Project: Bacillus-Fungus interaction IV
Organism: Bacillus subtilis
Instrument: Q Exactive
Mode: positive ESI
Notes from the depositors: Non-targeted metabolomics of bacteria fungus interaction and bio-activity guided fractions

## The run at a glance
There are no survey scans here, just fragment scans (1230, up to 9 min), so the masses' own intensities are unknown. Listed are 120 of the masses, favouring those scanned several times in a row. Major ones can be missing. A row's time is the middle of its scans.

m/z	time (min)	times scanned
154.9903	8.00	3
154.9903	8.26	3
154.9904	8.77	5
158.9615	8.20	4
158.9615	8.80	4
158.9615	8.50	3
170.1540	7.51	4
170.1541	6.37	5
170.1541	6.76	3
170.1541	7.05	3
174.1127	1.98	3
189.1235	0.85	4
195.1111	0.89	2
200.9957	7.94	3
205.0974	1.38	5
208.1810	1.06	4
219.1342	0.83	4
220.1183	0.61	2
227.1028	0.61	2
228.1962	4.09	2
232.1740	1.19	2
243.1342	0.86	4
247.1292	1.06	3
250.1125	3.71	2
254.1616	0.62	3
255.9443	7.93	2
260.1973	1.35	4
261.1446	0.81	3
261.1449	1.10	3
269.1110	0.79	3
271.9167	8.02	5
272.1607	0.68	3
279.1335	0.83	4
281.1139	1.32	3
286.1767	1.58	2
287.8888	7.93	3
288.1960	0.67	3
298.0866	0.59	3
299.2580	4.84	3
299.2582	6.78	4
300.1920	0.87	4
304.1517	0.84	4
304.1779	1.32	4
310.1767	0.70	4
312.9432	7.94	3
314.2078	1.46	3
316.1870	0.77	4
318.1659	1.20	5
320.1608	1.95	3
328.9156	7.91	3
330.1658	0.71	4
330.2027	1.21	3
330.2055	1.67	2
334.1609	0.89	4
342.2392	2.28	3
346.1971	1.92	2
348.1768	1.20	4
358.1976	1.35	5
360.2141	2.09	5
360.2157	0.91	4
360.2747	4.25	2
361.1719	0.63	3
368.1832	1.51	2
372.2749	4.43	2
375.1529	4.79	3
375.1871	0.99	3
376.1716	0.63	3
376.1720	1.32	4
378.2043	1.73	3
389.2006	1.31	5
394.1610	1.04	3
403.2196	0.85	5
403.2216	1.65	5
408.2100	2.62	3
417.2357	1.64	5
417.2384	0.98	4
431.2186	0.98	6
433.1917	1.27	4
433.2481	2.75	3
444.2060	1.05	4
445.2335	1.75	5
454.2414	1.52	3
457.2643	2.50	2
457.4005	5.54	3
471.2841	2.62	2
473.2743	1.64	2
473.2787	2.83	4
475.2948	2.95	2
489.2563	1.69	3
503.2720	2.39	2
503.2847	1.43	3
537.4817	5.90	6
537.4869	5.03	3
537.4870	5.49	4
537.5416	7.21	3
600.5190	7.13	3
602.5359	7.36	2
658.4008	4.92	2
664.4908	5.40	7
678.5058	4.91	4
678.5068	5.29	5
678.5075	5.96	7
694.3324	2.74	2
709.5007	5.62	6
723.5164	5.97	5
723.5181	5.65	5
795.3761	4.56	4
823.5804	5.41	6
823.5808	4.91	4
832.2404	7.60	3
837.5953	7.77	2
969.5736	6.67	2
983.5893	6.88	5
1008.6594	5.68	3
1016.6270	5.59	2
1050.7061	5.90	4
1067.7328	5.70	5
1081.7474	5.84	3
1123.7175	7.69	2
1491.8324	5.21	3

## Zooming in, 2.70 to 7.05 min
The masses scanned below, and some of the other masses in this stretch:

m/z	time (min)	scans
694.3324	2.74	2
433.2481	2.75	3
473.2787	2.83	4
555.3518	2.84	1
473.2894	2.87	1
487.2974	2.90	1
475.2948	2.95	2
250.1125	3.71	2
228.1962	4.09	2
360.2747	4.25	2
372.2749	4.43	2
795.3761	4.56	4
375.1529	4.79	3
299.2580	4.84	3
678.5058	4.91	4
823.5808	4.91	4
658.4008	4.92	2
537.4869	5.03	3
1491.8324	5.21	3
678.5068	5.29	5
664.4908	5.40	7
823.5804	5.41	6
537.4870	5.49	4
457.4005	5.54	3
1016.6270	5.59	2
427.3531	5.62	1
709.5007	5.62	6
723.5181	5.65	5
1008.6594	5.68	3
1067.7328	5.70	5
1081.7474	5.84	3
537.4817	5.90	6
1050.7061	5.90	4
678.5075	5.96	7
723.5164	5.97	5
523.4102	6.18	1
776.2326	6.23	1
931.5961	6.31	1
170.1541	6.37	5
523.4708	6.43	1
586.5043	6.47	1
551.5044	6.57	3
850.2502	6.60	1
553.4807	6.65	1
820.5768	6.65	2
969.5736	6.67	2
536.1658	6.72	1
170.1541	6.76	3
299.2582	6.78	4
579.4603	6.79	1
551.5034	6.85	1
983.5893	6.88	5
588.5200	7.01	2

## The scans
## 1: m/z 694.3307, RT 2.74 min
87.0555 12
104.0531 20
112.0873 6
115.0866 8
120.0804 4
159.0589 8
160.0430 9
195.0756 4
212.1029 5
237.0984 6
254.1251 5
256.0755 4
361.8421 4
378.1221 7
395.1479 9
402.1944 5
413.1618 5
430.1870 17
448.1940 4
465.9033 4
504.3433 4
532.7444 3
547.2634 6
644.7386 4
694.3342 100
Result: Ion C30H48N9O8S+, likely [M+H]+ of C30H47N9O8S; structure open. (p = 0.88).
Fragment ions:
694.3342: C30H48N9O8S+ (precursor)
547.2634: C24H35N8O7+
402.1944: C19H32NO6S+
254.1251: C10H16N5O3+
237.0984: C10H13N4O3+
195.0756: C7H9N5O2+•
160.0430: C6H10NO2S+
159.0589: C6H11N2OS+
120.0804: C8H10N+
115.0866: C5H11N2O+
112.0873: C5H10N3+
104.0531: C4H10NS+
87.0555: C3H7N2O+
Candidates for C30H47N9O8S [M+H]+, with the chance of each:
CSCCC(NC=O)C(=O)NC(CC(N)=O)C(=O)NC(CCCNC(=N)N)C(=O)NC(C(=O)NC(Cc1ccccc1)C(=O)O)C(C)C (in silico) (0.20)
not listed (0.80)

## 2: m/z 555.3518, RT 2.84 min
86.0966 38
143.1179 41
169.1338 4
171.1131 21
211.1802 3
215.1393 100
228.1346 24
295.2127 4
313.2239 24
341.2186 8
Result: Best ion formula, uncertain: C26H47N6O7+. (p = 0.66).
Fragment ions:
341.2186: C16H29N4O4+
313.2239: C15H29N4O3+
228.1346: C10H18N3O3+
215.1393: C10H19N2O3+
171.1131: C8H15N2O2+
143.1179: C7H15N2O+
86.0966: C5H12N+

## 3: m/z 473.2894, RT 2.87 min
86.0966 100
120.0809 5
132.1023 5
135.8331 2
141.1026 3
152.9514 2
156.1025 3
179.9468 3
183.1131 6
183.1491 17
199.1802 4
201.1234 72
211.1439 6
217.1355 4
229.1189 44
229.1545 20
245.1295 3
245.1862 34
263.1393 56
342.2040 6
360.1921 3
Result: Fragments with one fitting formula: 132.1023 C6H14NO2+, 120.0809 C8H10N+, 86.0966 C5H12N+.

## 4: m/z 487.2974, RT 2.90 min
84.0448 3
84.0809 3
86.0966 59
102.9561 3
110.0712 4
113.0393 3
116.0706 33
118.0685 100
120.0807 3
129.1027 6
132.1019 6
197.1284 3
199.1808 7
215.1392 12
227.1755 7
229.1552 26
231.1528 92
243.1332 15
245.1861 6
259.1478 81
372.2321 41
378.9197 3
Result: Fragments with one fitting formula: 132.1019 C6H14NO2+, 129.1027 C6H13N2O+, 116.0706 C5H10NO2+, 86.0966 C5H12N+.

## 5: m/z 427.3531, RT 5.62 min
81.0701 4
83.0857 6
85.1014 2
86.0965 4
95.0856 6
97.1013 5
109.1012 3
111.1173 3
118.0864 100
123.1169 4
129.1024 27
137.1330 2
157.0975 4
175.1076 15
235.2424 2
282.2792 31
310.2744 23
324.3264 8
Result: Ion C24H47N2O4+, likely [M+H]+ of C24H46N2O4; structure open. (p = 0.94). Class: Carboxylic acids and derivatives.
Fragment ions:
324.3264: C21H42NO+
310.2744: C19H36NO2+
282.2792: C18H36NO+
175.1076: C7H15N2O3+
157.0975: C7H13N2O2+
129.1024: C6H13N2O+
123.1169: C9H15+
118.0864: C5H12NO2+
97.1013: C7H13+
95.0856: C7H11+
83.0857: C6H11+

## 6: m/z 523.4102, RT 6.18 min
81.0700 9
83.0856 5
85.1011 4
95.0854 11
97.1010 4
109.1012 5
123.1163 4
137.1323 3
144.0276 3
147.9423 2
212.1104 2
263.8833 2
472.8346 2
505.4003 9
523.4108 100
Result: Formula only (level 4): C30H54N2O5, [M+H]+.
Fragment ions:
523.4108: C30H55N2O5+ (precursor)
505.4003: C30H53N2O4+ (H2O lost)
137.1323: C10H17+
123.1163: C9H15+
109.1012: C8H13+
97.1010: C7H13+
95.0854: C7H11+
85.1011: C6H13+
83.0856: C6H11+
81.0700: C6H9+

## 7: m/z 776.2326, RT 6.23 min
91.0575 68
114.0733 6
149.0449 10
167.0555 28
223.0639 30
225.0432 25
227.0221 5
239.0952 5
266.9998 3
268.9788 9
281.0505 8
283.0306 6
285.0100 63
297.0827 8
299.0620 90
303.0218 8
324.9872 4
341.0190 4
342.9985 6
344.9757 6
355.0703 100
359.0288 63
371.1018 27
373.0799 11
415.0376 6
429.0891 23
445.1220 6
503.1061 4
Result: Likely siloxane background ion. (p = 0.95)

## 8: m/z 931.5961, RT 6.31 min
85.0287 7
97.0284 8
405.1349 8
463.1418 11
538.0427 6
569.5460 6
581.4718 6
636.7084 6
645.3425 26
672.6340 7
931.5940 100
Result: Fragments with one fitting formula: 97.0284 C5H5O2+, 85.0287 C4H5O2+.

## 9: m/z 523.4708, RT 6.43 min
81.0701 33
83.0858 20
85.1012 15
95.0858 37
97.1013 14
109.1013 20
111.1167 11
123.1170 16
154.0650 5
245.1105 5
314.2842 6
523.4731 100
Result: Best ion formula, uncertain: C33H63O4+. (p = 0.66).
Fragment ions:
523.4731: C33H63O4+ (precursor)
123.1170: C9H15+
111.1167: C8H15+
109.1013: C8H13+
97.1013: C7H13+
95.0858: C7H11+
85.1012: C6H13+
83.0858: C6H11+
81.0701: C6H9+

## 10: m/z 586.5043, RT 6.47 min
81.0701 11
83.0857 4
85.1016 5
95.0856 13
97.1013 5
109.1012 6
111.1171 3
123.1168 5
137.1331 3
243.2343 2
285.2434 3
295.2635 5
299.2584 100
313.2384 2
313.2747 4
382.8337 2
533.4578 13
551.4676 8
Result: Best ion formula, uncertain: C34H68NO6+.
Fragment ions:
551.4676: C34H63O5+ (H2O + NH3 lost)
533.4578: C34H61O4+ (2 H2O + NH3 lost)
299.2584: C18H35O3+
295.2635: C19H35O2+
123.1168: C9H15+
109.1012: C8H13+
97.1013: C7H13+
95.0856: C7H11+
85.1016: C6H13+
83.0857: C6H11+
81.0701: C6H9+

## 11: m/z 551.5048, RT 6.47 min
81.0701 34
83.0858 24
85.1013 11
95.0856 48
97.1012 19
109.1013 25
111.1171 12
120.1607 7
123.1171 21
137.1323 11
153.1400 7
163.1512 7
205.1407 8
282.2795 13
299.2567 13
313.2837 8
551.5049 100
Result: Best ion formula, uncertain: C35H67O4+.
Fragment ions:
551.5049: C35H67O4+ (precursor)
137.1323: C10H17+
123.1171: C9H15+
111.1171: C8H15+
109.1013: C8H13+
97.1012: C7H13+
95.0856: C7H11+
85.1013: C6H13+
83.0858: C6H11+
81.0701: C6H9+

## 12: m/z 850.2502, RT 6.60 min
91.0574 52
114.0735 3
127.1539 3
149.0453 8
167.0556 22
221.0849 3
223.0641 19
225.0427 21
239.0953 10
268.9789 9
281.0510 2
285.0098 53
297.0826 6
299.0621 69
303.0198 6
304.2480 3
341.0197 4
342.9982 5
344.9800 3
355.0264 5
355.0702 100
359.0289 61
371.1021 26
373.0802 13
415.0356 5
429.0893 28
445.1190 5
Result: Likely siloxane background ion. (p = 0.95)

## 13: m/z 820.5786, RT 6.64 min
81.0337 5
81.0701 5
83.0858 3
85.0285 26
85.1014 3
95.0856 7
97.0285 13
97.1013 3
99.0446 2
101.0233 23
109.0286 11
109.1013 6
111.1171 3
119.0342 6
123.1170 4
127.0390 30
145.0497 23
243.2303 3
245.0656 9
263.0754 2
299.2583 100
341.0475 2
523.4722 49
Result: Fragments with one fitting formula: 127.0390 C6H7O3+, 119.0342 C4H7O4+, 109.1013 C8H13+, 109.0286 C6H5O2+, 101.0233 C4H5O3+, 97.0285 C5H5O2+, 95.0856 C7H11+, 85.0285 C4H5O2+, 81.0701 C6H9+, 81.0337 C5H5O+.

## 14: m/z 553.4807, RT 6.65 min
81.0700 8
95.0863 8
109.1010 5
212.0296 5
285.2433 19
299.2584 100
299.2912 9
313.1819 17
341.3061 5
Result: Ion C34H65O5+, likely [M+H]+ of C34H64O5; structure open. (p = 0.85).
Fragment ions:
341.3061: C21H41O3+
299.2584: C18H35O3+
285.2433: C17H33O3+
109.1010: C8H13+
95.0863: C7H11+
81.0700: C6H9+

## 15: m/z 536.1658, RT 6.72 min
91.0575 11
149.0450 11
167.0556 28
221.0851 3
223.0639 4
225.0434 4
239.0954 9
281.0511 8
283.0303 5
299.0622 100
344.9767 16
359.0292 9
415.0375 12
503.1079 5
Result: Likely siloxane background ion. (p = 0.95)

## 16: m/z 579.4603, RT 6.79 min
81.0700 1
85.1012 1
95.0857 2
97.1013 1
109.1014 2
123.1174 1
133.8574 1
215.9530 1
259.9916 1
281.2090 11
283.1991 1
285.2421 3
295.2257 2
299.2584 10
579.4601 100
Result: Fragments with one fitting formula: 123.1174 C9H15+, 109.1014 C8H13+, 97.1013 C7H13+, 95.0857 C7H11+, 85.1012 C6H13+, 81.0700 C6H9+. Ranked ion formulas (unconfirmed): C33H64NaO6+ 0.20.

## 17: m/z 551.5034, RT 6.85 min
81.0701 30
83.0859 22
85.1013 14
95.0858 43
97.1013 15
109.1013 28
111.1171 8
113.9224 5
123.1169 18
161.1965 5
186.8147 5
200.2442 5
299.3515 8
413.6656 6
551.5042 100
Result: Best ion formula, uncertain: C35H67O4+.
Fragment ions:
551.5042: C35H67O4+ (precursor)
123.1169: C9H15+
111.1171: C8H15+
109.1013: C8H13+
97.1013: C7H13+
95.0858: C7H11+
85.1013: C6H13+
83.0859: C6H11+
81.0701: C6H9+

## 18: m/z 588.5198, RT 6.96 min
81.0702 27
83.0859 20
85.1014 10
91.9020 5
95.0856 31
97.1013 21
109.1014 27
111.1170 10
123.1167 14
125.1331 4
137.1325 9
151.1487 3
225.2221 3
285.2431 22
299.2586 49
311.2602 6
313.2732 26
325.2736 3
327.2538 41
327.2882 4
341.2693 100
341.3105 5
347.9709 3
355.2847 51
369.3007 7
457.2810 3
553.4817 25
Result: Ion C34H70NO6+, likely [M+NH4]+ of C34H66O6; structure open. (p = 0.98).
Fragment ions:
553.4817: C34H65O5+ (H2O + NH3 lost)
313.2732: C19H37O3+
299.2586: C18H35O3+
285.2431: C17H33O3+
137.1325: C10H17+
125.1331: C9H17+
123.1167: C9H15+
111.1170: C8H15+
109.1014: C8H13+
97.1013: C7H13+
95.0856: C7H11+
85.1014: C6H13+
83.0859: C6H11+
81.0702: C6H9+

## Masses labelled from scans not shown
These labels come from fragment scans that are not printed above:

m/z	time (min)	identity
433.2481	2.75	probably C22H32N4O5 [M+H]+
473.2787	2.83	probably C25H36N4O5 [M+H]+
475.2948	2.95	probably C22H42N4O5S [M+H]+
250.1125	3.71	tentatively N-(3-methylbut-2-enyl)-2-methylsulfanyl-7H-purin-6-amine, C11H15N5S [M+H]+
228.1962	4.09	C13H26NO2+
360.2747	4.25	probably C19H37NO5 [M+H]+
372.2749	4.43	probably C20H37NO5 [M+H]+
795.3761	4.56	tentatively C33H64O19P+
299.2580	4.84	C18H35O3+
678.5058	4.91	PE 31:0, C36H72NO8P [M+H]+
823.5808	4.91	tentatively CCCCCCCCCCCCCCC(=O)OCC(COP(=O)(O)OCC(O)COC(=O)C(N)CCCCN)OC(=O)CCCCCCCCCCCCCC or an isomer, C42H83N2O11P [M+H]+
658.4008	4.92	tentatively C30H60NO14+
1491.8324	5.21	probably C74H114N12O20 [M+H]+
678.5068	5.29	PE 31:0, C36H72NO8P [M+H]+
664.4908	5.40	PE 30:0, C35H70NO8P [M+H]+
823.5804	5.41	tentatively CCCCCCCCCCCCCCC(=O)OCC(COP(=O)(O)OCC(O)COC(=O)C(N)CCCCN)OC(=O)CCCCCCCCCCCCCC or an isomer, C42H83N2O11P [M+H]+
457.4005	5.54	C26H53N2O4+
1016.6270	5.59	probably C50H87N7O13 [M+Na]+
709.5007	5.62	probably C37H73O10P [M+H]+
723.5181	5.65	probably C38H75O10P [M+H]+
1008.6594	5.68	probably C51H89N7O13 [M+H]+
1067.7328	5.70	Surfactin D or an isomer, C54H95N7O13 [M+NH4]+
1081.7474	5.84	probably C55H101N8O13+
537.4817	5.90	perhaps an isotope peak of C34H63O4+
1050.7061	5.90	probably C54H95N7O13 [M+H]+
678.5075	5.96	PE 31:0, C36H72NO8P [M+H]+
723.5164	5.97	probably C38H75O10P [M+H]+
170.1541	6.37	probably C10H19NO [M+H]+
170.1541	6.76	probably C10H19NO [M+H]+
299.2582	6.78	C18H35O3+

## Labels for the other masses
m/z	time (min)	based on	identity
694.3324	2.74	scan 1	probably C30H47N9O8S [M+H]+
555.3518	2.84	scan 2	tentatively C26H47N6O7+
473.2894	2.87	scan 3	not assigned
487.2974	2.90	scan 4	not assigned
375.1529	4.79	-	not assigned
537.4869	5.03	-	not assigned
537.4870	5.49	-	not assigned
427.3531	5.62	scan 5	probably C24H46N2O4 [M+H]+
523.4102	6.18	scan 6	probably C30H54N2O5 [M+H]+
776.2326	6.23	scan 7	probably a siloxane background ion
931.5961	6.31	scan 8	not assigned
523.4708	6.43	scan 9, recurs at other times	tentatively C33H63O4+ (perhaps background, or a peak's tail)
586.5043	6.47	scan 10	tentatively C34H68NO6+
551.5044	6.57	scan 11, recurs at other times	tentatively C35H67O4+ (perhaps background, or a peak's tail)
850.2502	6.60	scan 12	probably a siloxane background ion
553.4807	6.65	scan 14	probably C34H64O5 [M+H]+
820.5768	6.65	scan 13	not assigned
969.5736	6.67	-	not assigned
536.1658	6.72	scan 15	probably a siloxane background ion
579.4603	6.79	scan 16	not assigned
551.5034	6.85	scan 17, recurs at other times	tentatively C35H67O4+ (perhaps background, or a peak's tail)
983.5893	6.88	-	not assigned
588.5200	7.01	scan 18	probably C34H66O6 [M+NH4]+